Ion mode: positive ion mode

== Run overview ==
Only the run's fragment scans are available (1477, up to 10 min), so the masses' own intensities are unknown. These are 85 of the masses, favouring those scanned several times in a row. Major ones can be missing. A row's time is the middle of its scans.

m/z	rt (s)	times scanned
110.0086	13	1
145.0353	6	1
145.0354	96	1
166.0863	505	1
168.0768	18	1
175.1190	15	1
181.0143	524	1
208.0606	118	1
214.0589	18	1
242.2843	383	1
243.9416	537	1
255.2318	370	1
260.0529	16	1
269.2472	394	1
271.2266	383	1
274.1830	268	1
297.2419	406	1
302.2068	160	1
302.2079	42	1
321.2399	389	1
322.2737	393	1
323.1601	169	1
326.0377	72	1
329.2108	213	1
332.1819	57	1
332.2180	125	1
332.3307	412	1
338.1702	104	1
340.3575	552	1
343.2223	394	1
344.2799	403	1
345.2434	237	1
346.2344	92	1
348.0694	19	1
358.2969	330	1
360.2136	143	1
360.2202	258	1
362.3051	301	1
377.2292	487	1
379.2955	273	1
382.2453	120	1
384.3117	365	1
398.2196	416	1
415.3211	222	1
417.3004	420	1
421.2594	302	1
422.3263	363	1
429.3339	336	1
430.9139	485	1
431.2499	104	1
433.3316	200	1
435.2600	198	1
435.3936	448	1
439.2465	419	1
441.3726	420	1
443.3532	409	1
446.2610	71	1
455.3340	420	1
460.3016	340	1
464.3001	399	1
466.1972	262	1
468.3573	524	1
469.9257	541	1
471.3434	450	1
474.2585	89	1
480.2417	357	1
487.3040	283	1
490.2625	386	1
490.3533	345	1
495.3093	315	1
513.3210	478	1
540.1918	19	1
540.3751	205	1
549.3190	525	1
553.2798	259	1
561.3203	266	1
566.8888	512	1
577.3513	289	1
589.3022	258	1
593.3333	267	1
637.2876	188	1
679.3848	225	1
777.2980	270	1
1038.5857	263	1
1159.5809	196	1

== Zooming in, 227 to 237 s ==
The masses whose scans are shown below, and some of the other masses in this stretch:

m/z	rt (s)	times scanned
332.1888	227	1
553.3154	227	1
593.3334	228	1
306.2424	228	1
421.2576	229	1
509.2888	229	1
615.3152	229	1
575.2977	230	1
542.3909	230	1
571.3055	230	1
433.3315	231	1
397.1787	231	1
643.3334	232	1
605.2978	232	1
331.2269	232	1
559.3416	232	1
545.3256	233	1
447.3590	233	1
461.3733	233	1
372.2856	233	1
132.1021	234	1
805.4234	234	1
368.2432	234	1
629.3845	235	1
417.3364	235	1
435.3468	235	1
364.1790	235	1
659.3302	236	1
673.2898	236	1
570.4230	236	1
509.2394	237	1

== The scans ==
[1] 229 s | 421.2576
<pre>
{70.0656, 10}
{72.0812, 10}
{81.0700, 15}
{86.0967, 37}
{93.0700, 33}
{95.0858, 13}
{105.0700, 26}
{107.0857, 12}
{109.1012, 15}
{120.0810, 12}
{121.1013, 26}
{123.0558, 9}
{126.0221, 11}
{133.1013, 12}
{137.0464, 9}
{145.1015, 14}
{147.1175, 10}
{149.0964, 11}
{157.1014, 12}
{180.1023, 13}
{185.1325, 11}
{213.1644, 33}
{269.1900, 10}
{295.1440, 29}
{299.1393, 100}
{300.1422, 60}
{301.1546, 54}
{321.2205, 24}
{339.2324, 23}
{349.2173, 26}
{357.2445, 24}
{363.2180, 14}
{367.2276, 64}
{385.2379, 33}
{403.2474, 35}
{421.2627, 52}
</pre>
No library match. No formula scored well. Mass differences fit H2O to 403.2474, 2 H2O to 385.2379, 3 H2O to 367.2276. By mass alone: 157.1014 C12H13+, 147.1175 C11H15+, 145.1015 C11H13+, 133.1013 C10H13+, 121.1013 C9H13+, 120.0810 C8H10N+, 109.1012 C8H13+, 107.0857 C8H11+, 105.0700 C8H9+, 95.0858 C7H11+, 93.0700 C7H9+, 86.0967 C5H12N+, 81.0700 C6H9+, 72.0812 C4H10N+, 70.0656 C4H8N+.

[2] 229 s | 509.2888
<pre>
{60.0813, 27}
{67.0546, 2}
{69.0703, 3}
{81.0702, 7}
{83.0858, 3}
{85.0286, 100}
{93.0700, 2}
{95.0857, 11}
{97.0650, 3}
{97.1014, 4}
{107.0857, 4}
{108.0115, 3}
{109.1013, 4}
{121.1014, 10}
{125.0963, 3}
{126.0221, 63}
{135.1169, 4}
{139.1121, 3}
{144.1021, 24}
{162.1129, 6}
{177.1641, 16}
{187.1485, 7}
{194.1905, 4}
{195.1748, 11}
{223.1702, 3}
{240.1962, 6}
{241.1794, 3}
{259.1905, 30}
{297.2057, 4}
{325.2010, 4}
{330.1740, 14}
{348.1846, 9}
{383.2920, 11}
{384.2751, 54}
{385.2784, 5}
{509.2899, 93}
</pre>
C23H45N2O8S+; most likely C23H44N2O8S as [M+H]+. No structure assigned.
Peaks: 60.0813 = C3H10N+; 81.0702 = C6H9+; 85.0286 = C4H5O2+; 95.0857 = C7H11+; 97.1014 = C7H13+; 121.1014 = C9H13+; 126.0221 = C2H8NO3S+; 135.1169 = C10H15+; 144.1021 = C7H14NO2+; 162.1129 = C7H16NO3+; 177.1641 = C13H21+; 187.1485 = C14H19+; 195.1748 = C13H23O+; 240.1962 = C14H26NO2+; 259.1905 = C14H27O4+; 297.2057 = C17H29O4+; 330.1740 = C16H28NO4S+ (loss of C7H17NO4); 348.1846 = C16H30NO5S+ (loss of C7H15NO3); 383.2920 = C21H39N2O4+ (loss of C2H6O4S); 384.2751 = C21H38NO5+ (loss of C2H7NO3S); 509.2899 = C23H45N2O8S+ (precursor)
Ranked candidates for C23H44N2O8S [M+H]+: 22% C[N+](C)(C)CC(CC(=O)[O-])OC(=O)CCCCCCCCCCCCC(=O)NCCS(=O)(=O)O (in silico); 78% other

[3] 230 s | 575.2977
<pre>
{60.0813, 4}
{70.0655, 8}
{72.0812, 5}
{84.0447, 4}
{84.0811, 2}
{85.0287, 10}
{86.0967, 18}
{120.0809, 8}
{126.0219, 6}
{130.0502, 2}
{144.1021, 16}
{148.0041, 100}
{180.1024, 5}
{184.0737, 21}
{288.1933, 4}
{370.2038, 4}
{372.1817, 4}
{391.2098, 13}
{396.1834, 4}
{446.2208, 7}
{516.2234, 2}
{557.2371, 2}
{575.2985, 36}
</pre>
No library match. No formula scored well. By mass alone: 120.0809 C8H10N+, 86.0967 C5H12N+, 85.0287 C4H5O2+, 70.0655 C4H8N+.

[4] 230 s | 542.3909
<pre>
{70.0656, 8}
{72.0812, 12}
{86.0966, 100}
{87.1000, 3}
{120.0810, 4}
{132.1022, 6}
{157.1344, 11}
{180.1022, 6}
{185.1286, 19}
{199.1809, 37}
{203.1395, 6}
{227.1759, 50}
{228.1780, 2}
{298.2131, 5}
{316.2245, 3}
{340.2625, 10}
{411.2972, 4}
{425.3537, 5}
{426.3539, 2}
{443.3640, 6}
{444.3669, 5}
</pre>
C27H52N5O6+; most likely C27H51N5O6 as [M+H]+. No structure assigned.
Peaks: 70.0656 = C4H8N+; 72.0812 = C4H10N+; 86.0966 = C5H12N+; 120.0810 = C8H10N+; 132.1022 = C6H14NO2+; 157.1344 = C8H17N2O+; 180.1022 = C10H14NO2+; 185.1286 = C9H17N2O2+; 199.1809 = C11H23N2O+; 203.1395 = C9H19N2O3+; 227.1759 = C12H23N2O2+; 298.2131 = C15H28N3O3+; 411.2972 = C21H39N4O4+ (loss of C6H13NO2); 444.3669 = C25H50NO5+ (loss of C2H2N4O)

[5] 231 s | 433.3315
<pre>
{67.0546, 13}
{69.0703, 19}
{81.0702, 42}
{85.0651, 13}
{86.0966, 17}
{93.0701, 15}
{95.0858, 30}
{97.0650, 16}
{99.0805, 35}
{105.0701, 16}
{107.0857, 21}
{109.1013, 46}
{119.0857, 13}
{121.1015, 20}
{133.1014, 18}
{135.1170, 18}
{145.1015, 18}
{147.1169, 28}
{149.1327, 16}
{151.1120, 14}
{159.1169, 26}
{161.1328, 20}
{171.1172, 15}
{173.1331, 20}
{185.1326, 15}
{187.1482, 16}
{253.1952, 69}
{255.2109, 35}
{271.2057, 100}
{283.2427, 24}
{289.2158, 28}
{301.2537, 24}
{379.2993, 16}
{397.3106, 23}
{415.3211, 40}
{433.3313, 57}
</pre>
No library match. No formula scored well. Mass differences fit H2O to 415.3211, 2 H2O to 397.3106, 3 H2O to 379.2993. By mass alone: 173.1331 C13H17+, 171.1172 C13H15+, 161.1328 C12H17+, 159.1169 C12H15+, 149.1327 C11H17+, 147.1169 C11H15+, 145.1015 C11H13+, 135.1170 C10H15+, 133.1014 C10H13+, 121.1015 C9H13+, 119.0857 C9H11+, 109.1013 C8H13+, 107.0857 C8H11+, 105.0701 C8H9+, 95.0858 C7H11+, 93.0701 C7H9+, 86.0966 C5H12N+, 85.0651 C5H9O+, 81.0702 C6H9+, 69.0703 C5H9+, 67.0546 C5H7+.

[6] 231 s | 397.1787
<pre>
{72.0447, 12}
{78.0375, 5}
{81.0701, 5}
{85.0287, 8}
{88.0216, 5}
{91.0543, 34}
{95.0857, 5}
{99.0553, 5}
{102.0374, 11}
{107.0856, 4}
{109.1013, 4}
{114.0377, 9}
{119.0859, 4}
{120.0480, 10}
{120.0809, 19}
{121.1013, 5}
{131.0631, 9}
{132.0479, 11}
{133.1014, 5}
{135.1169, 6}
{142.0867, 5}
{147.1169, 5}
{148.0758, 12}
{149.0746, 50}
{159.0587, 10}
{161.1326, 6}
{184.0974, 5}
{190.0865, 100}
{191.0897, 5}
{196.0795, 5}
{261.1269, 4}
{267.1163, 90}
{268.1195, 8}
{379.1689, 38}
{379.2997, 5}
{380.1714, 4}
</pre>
C19H29N2O5S+; most likely C19H28N2O5S as [M+H]+. No structure assigned.
Peaks: 72.0447 = C3H6NO+; 78.0375 = C2H8NS+; 81.0701 = C6H9+; 85.0287 = C4H5O2+; 88.0216 = C3H6NS+; 91.0543 = C7H7+; 95.0857 = C7H11+; 99.0553 = C4H7N2O+; 102.0374 = C4H8NS+; 107.0856 = C8H11+; 114.0377 = C5H8NS+; 119.0859 = C9H11+; 120.0480 = C4H10NOS+; 120.0809 = C8H10N+; 121.1013 = C9H13+; 131.0631 = C5H11N2S+; 132.0479 = C5H10NOS+; 133.1014 = C10H13+; 135.1169 = C10H15+; 142.0867 = C7H12NO2+; 147.1169 = C11H15+; 148.0758 = C9H10NO+; 149.0746 = C5H13N2OS+; 159.0587 = C6H11N2OS+; 161.1326 = C12H17+; 184.0974 = C9H14NO3+; 190.0865 = C11H12NO2+; 196.0795 = C10H14NOS+; 261.1269 = C11H21N2O3S+ (loss of C8H8O2); 267.1163 = C13H19N2O2S+ (loss of C6H10O3); 379.1689 = C19H27N2O4S+ (loss of H2O)
Ranked candidates for C19H28N2O5S [M+H]+: 24% CC(C)(CO)C(O)C(=O)NCCC(=O)NCCSC(=O)Cc1ccccc1 (in silico); 76% other

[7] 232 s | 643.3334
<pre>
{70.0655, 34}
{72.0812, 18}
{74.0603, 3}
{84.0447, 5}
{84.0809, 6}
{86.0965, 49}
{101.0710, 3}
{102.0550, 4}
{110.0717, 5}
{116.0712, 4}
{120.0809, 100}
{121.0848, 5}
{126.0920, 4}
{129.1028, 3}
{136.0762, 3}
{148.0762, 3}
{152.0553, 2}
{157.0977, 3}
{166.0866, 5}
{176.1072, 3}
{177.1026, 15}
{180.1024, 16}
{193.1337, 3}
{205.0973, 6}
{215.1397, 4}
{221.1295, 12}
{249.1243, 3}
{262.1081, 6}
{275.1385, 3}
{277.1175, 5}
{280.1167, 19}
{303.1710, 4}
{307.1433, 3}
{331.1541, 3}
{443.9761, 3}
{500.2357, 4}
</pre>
Best ion formula, uncertain: C33H47N4O9+. This scan alone may not settle the call.
Peaks: 70.0655 = C4H8N+; 72.0812 = C4H10N+; 84.0447 = C4H6NO+; 84.0809 = C5H10N+; 86.0965 = C5H12N+; 102.0550 = C4H8NO2+; 110.0717 = C5H8N3+; 116.0712 = C5H10NO2+; 120.0809 = C8H10N+; 126.0920 = C7H12NO+; 166.0866 = C9H12NO2+; 177.1026 = C10H13N2O+; 180.1024 = C10H14NO2+; 205.0973 = C11H13N2O2+; 215.1397 = C10H19N2O3+; 221.1295 = C12H17N2O2+; 262.1081 = C14H16NO4+; 277.1175 = C14H17N2O4+

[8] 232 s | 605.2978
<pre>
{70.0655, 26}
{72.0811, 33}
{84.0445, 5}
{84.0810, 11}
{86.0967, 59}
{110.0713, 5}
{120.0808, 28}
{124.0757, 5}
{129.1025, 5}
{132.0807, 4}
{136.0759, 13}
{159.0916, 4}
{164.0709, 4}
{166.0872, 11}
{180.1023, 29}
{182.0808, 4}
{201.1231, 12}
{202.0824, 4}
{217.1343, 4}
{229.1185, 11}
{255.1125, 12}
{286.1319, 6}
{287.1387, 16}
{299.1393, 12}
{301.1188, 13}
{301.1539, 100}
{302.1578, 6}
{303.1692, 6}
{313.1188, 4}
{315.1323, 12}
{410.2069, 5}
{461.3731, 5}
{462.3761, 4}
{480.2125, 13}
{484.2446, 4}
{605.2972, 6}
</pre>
C33H41N4O7+; most likely C33H40N4O7 as [M+H]+. No structure assigned. Likely class: Tetrapyrroles and derivatives.
Peaks: 70.0655 = C4H8N+; 72.0811 = C4H10N+; 84.0445 = C4H6NO+; 84.0810 = C5H10N+; 86.0967 = C5H12N+; 110.0713 = C5H8N3+; 120.0808 = C8H10N+; 124.0757 = C7H10NO+; 129.1025 = C6H13N2O+; 136.0759 = C8H10NO+; 159.0916 = C10H11N2+; 164.0709 = C9H10NO2+; 166.0872 = C9H12NO2+; 180.1023 = C10H14NO2+; 201.1231 = C9H17N2O3+; 217.1343 = C13H17N2O+; 229.1185 = C10H17N2O4+; 255.1125 = C15H15N2O2+; 287.1387 = C16H19N2O3+; 299.1393 = C17H19N2O3+; 301.1188 = C16H17N2O4+; 301.1539 = C17H21N2O3+; 303.1692 = C17H23N2O3+; 313.1188 = C17H17N2O4+; 410.2069 = C23H28N3O4+ (loss of C10H13NO3); 480.2125 = C26H30N3O6+ (loss of C7H11NO); 484.2446 = C26H34N3O6+ (loss of C7H7NO); 605.2972 = C33H41N4O7+ (precursor)

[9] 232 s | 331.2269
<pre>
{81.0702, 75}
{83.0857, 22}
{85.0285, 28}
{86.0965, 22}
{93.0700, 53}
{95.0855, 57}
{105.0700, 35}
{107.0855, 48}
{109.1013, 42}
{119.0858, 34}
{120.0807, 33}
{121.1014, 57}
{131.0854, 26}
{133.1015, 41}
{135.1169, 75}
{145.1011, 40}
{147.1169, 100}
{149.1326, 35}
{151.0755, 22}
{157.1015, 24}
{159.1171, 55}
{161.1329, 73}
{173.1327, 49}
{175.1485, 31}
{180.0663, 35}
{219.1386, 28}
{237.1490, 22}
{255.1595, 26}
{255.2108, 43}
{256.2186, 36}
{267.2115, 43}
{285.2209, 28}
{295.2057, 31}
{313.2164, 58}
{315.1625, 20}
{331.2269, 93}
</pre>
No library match. No formula scored well. Mass differences fit H2O to 313.2164, 2 H2O to 295.2057, CH2O2 to 285.2209, CH2O2 + H2O to 267.2115. By mass alone: 173.1327 C13H17+, 161.1329 C12H17+, 159.1171 C12H15+, 157.1015 C12H13+, 149.1326 C11H17+, 147.1169 C11H15+, 145.1011 C11H13+, 135.1169 C10H15+, 133.1015 C10H13+, 131.0854 C10H11+, 121.1014 C9H13+, 120.0807 C8H10N+, 119.0858 C9H11+, 109.1013 C8H13+, 107.0855 C8H11+, 105.0700 C8H9+, 95.0855 C7H11+, 93.0700 C7H9+, 86.0965 C5H12N+, 85.0285 C4H5O2+, 83.0857 C6H11+, 81.0702 C6H9+.

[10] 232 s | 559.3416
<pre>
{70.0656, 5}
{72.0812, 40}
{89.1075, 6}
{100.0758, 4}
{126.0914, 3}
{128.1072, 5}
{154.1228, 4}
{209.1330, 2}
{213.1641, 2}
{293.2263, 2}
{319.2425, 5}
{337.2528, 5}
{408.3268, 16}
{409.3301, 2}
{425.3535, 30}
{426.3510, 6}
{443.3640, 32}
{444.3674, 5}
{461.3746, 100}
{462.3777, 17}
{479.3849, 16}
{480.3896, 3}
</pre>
C28H51N2O7S+; most likely C28H50N2O7S as [M+H]+. No structure assigned.
Peaks: 70.0656 = C4H8N+; 72.0812 = C4H10N+; 89.1075 = C4H13N2+; 128.1072 = C7H14NO+; 154.1228 = C9H16NO+; 319.2425 = C16H35N2O2S+; 337.2528 = C16H37N2O3S+; 461.3746 = C28H49N2O3+ (loss of H2O4S); 479.3849 = C28H51N2O4+ (loss of SO3)
Ranked candidates for C28H50N2O7S [M+H]+: 17% CC(CCC(=O)NCCCCN)C1CCC2C3C(O)CC4CC(OS(=O)(=O)O)CCC4(C)C3CC(O)C12C (in silico); 4% CC(CCC(=O)NCCCCN)C1CCC2C3C(O)CC4CC(O)CCC4(C)C3CC(OS(=O)(=O)O)C12C (in silico); 3% CC(CCC(=O)NCCCCN)C1CCC2C3C(OS(=O)(=O)O)CC4CC(O)CCC4(C)C3CC(O)C12C (in silico); 76% other

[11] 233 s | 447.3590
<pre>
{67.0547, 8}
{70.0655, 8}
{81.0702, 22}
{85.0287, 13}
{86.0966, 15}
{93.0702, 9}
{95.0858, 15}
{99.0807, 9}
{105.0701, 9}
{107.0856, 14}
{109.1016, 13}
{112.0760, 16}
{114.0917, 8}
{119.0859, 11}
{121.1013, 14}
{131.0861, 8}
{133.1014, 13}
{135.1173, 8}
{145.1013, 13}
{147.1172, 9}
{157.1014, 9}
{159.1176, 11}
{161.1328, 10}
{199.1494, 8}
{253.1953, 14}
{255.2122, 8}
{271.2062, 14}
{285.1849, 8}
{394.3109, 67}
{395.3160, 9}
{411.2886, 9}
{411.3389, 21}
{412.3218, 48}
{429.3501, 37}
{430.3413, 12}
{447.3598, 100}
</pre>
Best ion formula, uncertain: C27H47N2O3+.
Peaks: 67.0547 = C5H7+; 70.0655 = C4H8N+; 81.0702 = C6H9+; 85.0287 = C4H5O2+; 86.0966 = C5H12N+; 93.0702 = C7H9+; 95.0858 = C7H11+; 99.0807 = C6H11O+; 105.0701 = C8H9+; 107.0856 = C8H11+; 109.1016 = C8H13+; 112.0760 = C6H10NO+; 114.0917 = C6H12NO+; 119.0859 = C9H11+; 121.1013 = C9H13+; 131.0861 = C10H11+; 133.1014 = C10H13+; 135.1173 = C10H15+; 145.1013 = C11H13+; 147.1172 = C11H15+; 157.1014 = C12H13+; 159.1176 = C12H15+; 161.1328 = C12H17+; 199.1494 = C15H19+; 255.2122 = C19H27+ (loss of C8H20N2O3); 271.2062 = C19H27O+ (loss of C8H20N2O2); 394.3109 = C27H40NO+ (loss of 2 H2O + NH3); 411.3389 = C27H43N2O+ (loss of 2 H2O); 412.3218 = C27H42NO2+ (loss of H2O + NH3); 429.3501 = C27H45N2O2+ (loss of H2O); 447.3598 = C27H47N2O3+ (precursor)

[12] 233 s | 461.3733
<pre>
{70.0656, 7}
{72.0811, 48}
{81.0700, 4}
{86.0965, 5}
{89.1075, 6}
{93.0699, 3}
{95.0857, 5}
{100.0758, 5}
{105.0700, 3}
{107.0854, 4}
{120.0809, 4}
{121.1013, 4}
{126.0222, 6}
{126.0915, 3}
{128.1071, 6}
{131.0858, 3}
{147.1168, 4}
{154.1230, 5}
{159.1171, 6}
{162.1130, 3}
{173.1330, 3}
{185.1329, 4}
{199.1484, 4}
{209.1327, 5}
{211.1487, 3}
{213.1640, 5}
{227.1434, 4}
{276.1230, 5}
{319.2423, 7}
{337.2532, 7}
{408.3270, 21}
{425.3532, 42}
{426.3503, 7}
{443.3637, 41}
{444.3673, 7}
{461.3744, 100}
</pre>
The ion is C28H49N2O3+. Likely class: Steroids and steroid derivatives.
Peaks: 70.0656 = C4H8N+; 72.0811 = C4H10N+; 81.0700 = C6H9+; 86.0965 = C5H12N+; 89.1075 = C4H13N2+; 93.0699 = C7H9+; 95.0857 = C7H11+; 100.0758 = C5H10NO+; 105.0700 = C8H9+; 107.0854 = C8H11+; 120.0809 = C8H10N+; 121.1013 = C9H13+; 126.0915 = C7H12NO+; 128.1071 = C7H14NO+; 131.0858 = C10H11+; 147.1168 = C11H15+; 154.1230 = C9H16NO+; 159.1171 = C12H15+; 162.1130 = C7H16NO3+; 173.1330 = C13H17+; 185.1329 = C14H17+; 199.1484 = C15H19+; 209.1327 = C16H17+; 211.1487 = C16H19+; 213.1640 = C16H21+; 227.1434 = C16H19O+; 408.3270 = C28H42NO+ (loss of 2 H2O + NH3); 425.3532 = C28H45N2O+ (loss of 2 H2O); 443.3637 = C28H47N2O2+ (loss of H2O); 461.3744 = C28H49N2O3+ (precursor)

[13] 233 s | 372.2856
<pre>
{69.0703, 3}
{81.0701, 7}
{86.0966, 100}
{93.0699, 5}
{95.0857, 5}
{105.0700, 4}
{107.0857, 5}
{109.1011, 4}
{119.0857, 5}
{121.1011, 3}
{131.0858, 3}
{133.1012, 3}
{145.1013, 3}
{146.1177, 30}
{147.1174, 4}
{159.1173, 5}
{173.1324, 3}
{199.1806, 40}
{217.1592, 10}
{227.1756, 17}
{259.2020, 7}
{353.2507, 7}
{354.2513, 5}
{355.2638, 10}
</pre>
C19H38N3O4+; most likely C19H37N3O4 as [M+H]+. No structure assigned.
Peaks: 81.0701 = C6H9+; 86.0966 = C5H12N+; 93.0699 = C7H9+; 95.0857 = C7H11+; 107.0857 = C8H11+; 109.1011 = C8H13+; 119.0857 = C9H11+; 146.1177 = C7H16NO2+; 159.1173 = C12H15+; 199.1806 = C11H23N2O+ (loss of C8H15NO3); 227.1756 = C12H23N2O2+ (loss of C7H15NO2); 259.2020 = C13H27N2O3+ (loss of C6H11NO)

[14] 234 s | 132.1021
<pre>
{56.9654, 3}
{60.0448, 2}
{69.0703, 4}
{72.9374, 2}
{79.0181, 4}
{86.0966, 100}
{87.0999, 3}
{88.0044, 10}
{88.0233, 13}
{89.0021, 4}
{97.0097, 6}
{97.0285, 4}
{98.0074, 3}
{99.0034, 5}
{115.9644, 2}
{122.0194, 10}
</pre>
C6H14NO2+; most likely C6H13NO2 as [M+H]+. No structure assigned. Likely class: Carboxylic acids and derivatives.
Peaks: 86.0966 = C5H12N+ (loss of CH2O2)
Ranked candidates for C6H13NO2 [M+H]+: 50% Leucine, CC(C)CC(N)C(=O)O; 8% Isoleucine, CCC(C)C(N)C(=O)O; 3% Norleucine, CCCCC(N)C(=O)O; 39% other

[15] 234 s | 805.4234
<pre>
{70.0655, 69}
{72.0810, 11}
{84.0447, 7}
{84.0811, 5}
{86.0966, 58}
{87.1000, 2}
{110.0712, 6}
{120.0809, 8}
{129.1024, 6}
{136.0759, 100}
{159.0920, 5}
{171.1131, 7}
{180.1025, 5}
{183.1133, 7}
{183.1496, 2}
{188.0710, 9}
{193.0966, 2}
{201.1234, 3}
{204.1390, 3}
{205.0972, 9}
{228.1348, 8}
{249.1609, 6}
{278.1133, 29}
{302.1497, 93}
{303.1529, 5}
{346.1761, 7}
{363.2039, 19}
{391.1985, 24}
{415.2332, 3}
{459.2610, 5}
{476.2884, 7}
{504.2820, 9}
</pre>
C41H57N8O9+; most likely C41H56N8O9 as [M+H]+. No structure assigned. Likely class: Polypeptides.
Peaks: 70.0655 = C4H8N+; 72.0810 = C4H10N+; 84.0447 = C4H6NO+; 84.0811 = C5H10N+; 86.0966 = C5H12N+; 110.0712 = C5H8N3+; 120.0809 = C8H10N+; 129.1024 = C6H13N2O+; 136.0759 = C8H10NO+; 159.0920 = C10H11N2+; 171.1131 = C8H15N2O2+; 180.1025 = C10H14NO2+; 183.1133 = C9H15N2O2+; 188.0710 = C11H10NO2+; 205.0972 = C11H13N2O2+; 228.1348 = C10H18N3O3+; 249.1609 = C14H21N2O2+; 278.1133 = C13H16N3O4+; 302.1497 = C16H20N3O3+; 504.2820 = C25H38N5O6+

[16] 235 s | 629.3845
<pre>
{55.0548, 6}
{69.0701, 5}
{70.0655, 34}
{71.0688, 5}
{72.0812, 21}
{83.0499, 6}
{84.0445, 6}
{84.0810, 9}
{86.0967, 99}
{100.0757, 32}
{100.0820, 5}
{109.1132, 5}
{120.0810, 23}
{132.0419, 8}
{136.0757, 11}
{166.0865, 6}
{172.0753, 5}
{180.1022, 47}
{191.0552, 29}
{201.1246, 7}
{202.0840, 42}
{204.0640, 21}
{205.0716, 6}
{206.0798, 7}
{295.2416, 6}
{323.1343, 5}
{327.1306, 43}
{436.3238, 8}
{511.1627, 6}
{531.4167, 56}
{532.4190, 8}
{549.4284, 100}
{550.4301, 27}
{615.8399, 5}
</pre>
Best ion formula, uncertain: C29H53N6O9+. This spectrum alone may not be enough to confirm it.
Peaks: 55.0548 = C4H7+; 69.0701 = C5H9+; 70.0655 = C4H8N+; 72.0812 = C4H10N+; 83.0499 = C5H7O+; 84.0445 = C4H6NO+; 84.0810 = C5H10N+; 86.0967 = C5H12N+; 100.0757 = C5H10NO+; 120.0810 = C8H10N+; 136.0757 = C8H10NO+; 166.0865 = C9H12NO2+; 172.0753 = C11H10NO+; 180.1022 = C10H14NO2+; 191.0552 = C7H11O6+; 201.1246 = C9H17N2O3+; 295.2416 = C22H31+; 327.1306 = C13H19N4O6+

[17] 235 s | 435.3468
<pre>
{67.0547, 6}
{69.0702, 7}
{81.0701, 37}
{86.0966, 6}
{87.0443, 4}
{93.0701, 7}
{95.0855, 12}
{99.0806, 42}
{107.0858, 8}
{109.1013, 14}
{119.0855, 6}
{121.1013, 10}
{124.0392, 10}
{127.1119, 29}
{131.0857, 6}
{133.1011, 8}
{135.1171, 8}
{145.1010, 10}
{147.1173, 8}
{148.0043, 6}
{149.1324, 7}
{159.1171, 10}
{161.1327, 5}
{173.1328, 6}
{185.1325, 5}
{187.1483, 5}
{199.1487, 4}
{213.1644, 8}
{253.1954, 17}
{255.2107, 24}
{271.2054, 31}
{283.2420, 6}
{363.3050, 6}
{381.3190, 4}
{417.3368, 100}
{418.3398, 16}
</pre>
The ion is C27H47O4+. Likely class: Steroids and steroid derivatives.
Peaks: 67.0547 = C5H7+; 69.0702 = C5H9+; 81.0701 = C6H9+; 87.0443 = C4H7O2+; 93.0701 = C7H9+; 95.0855 = C7H11+; 99.0806 = C6H11O+; 107.0858 = C8H11+; 109.1013 = C8H13+; 119.0855 = C9H11+; 121.1013 = C9H13+; 127.1119 = C8H15O+; 131.0857 = C10H11+; 133.1011 = C10H13+; 135.1171 = C10H15+; 145.1010 = C11H13+; 147.1173 = C11H15+; 149.1324 = C11H17+; 159.1171 = C12H15+; 161.1327 = C12H17+; 173.1328 = C13H17+; 185.1325 = C14H17+; 187.1483 = C14H19+; 199.1487 = C15H19+; 213.1644 = C16H21+; 363.3050 = C27H39+; 417.3368 = C27H45O3+ (loss of H2O)

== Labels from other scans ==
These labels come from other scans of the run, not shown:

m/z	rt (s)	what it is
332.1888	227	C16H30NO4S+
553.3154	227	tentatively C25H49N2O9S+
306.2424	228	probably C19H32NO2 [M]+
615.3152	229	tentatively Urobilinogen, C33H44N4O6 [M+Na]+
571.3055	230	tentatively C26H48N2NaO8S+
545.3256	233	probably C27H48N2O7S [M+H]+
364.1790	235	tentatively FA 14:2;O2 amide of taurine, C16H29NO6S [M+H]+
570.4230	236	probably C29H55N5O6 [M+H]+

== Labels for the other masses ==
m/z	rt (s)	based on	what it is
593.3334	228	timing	probably [M+H]+ of the molecule that gives 615.3152 (tentatively Urobilinogen)
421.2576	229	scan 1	unassigned
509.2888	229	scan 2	probably C23H44N2O8S [M+H]+
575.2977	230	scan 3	unassigned
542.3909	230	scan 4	probably C27H51N5O6 [M+H]+
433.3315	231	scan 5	unassigned
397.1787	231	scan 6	probably C19H28N2O5S [M+H]+
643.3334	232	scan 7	tentatively C33H47N4O9+
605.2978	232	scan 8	probably C33H40N4O7 [M+H]+
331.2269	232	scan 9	unassigned
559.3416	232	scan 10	probably C28H50N2O7S [M+H]+
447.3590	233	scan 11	tentatively C27H47N2O3+
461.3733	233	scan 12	C28H49N2O3+
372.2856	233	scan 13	probably C19H37N3O4 [M+H]+
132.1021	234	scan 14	probably C6H13NO2 [M+H]+
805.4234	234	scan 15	probably C41H56N8O9 [M+H]+
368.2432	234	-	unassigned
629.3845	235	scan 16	tentatively C29H53N6O9+
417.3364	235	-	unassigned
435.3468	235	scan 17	C27H47O4+
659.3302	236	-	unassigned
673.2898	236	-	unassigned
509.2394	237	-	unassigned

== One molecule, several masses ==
- At 229 s, 2 masses probably come from one molecule, tentatively Urobilinogen (C33H44N4O6): 615.3152 [M+Na]+ and 593.3334 [M+H]+.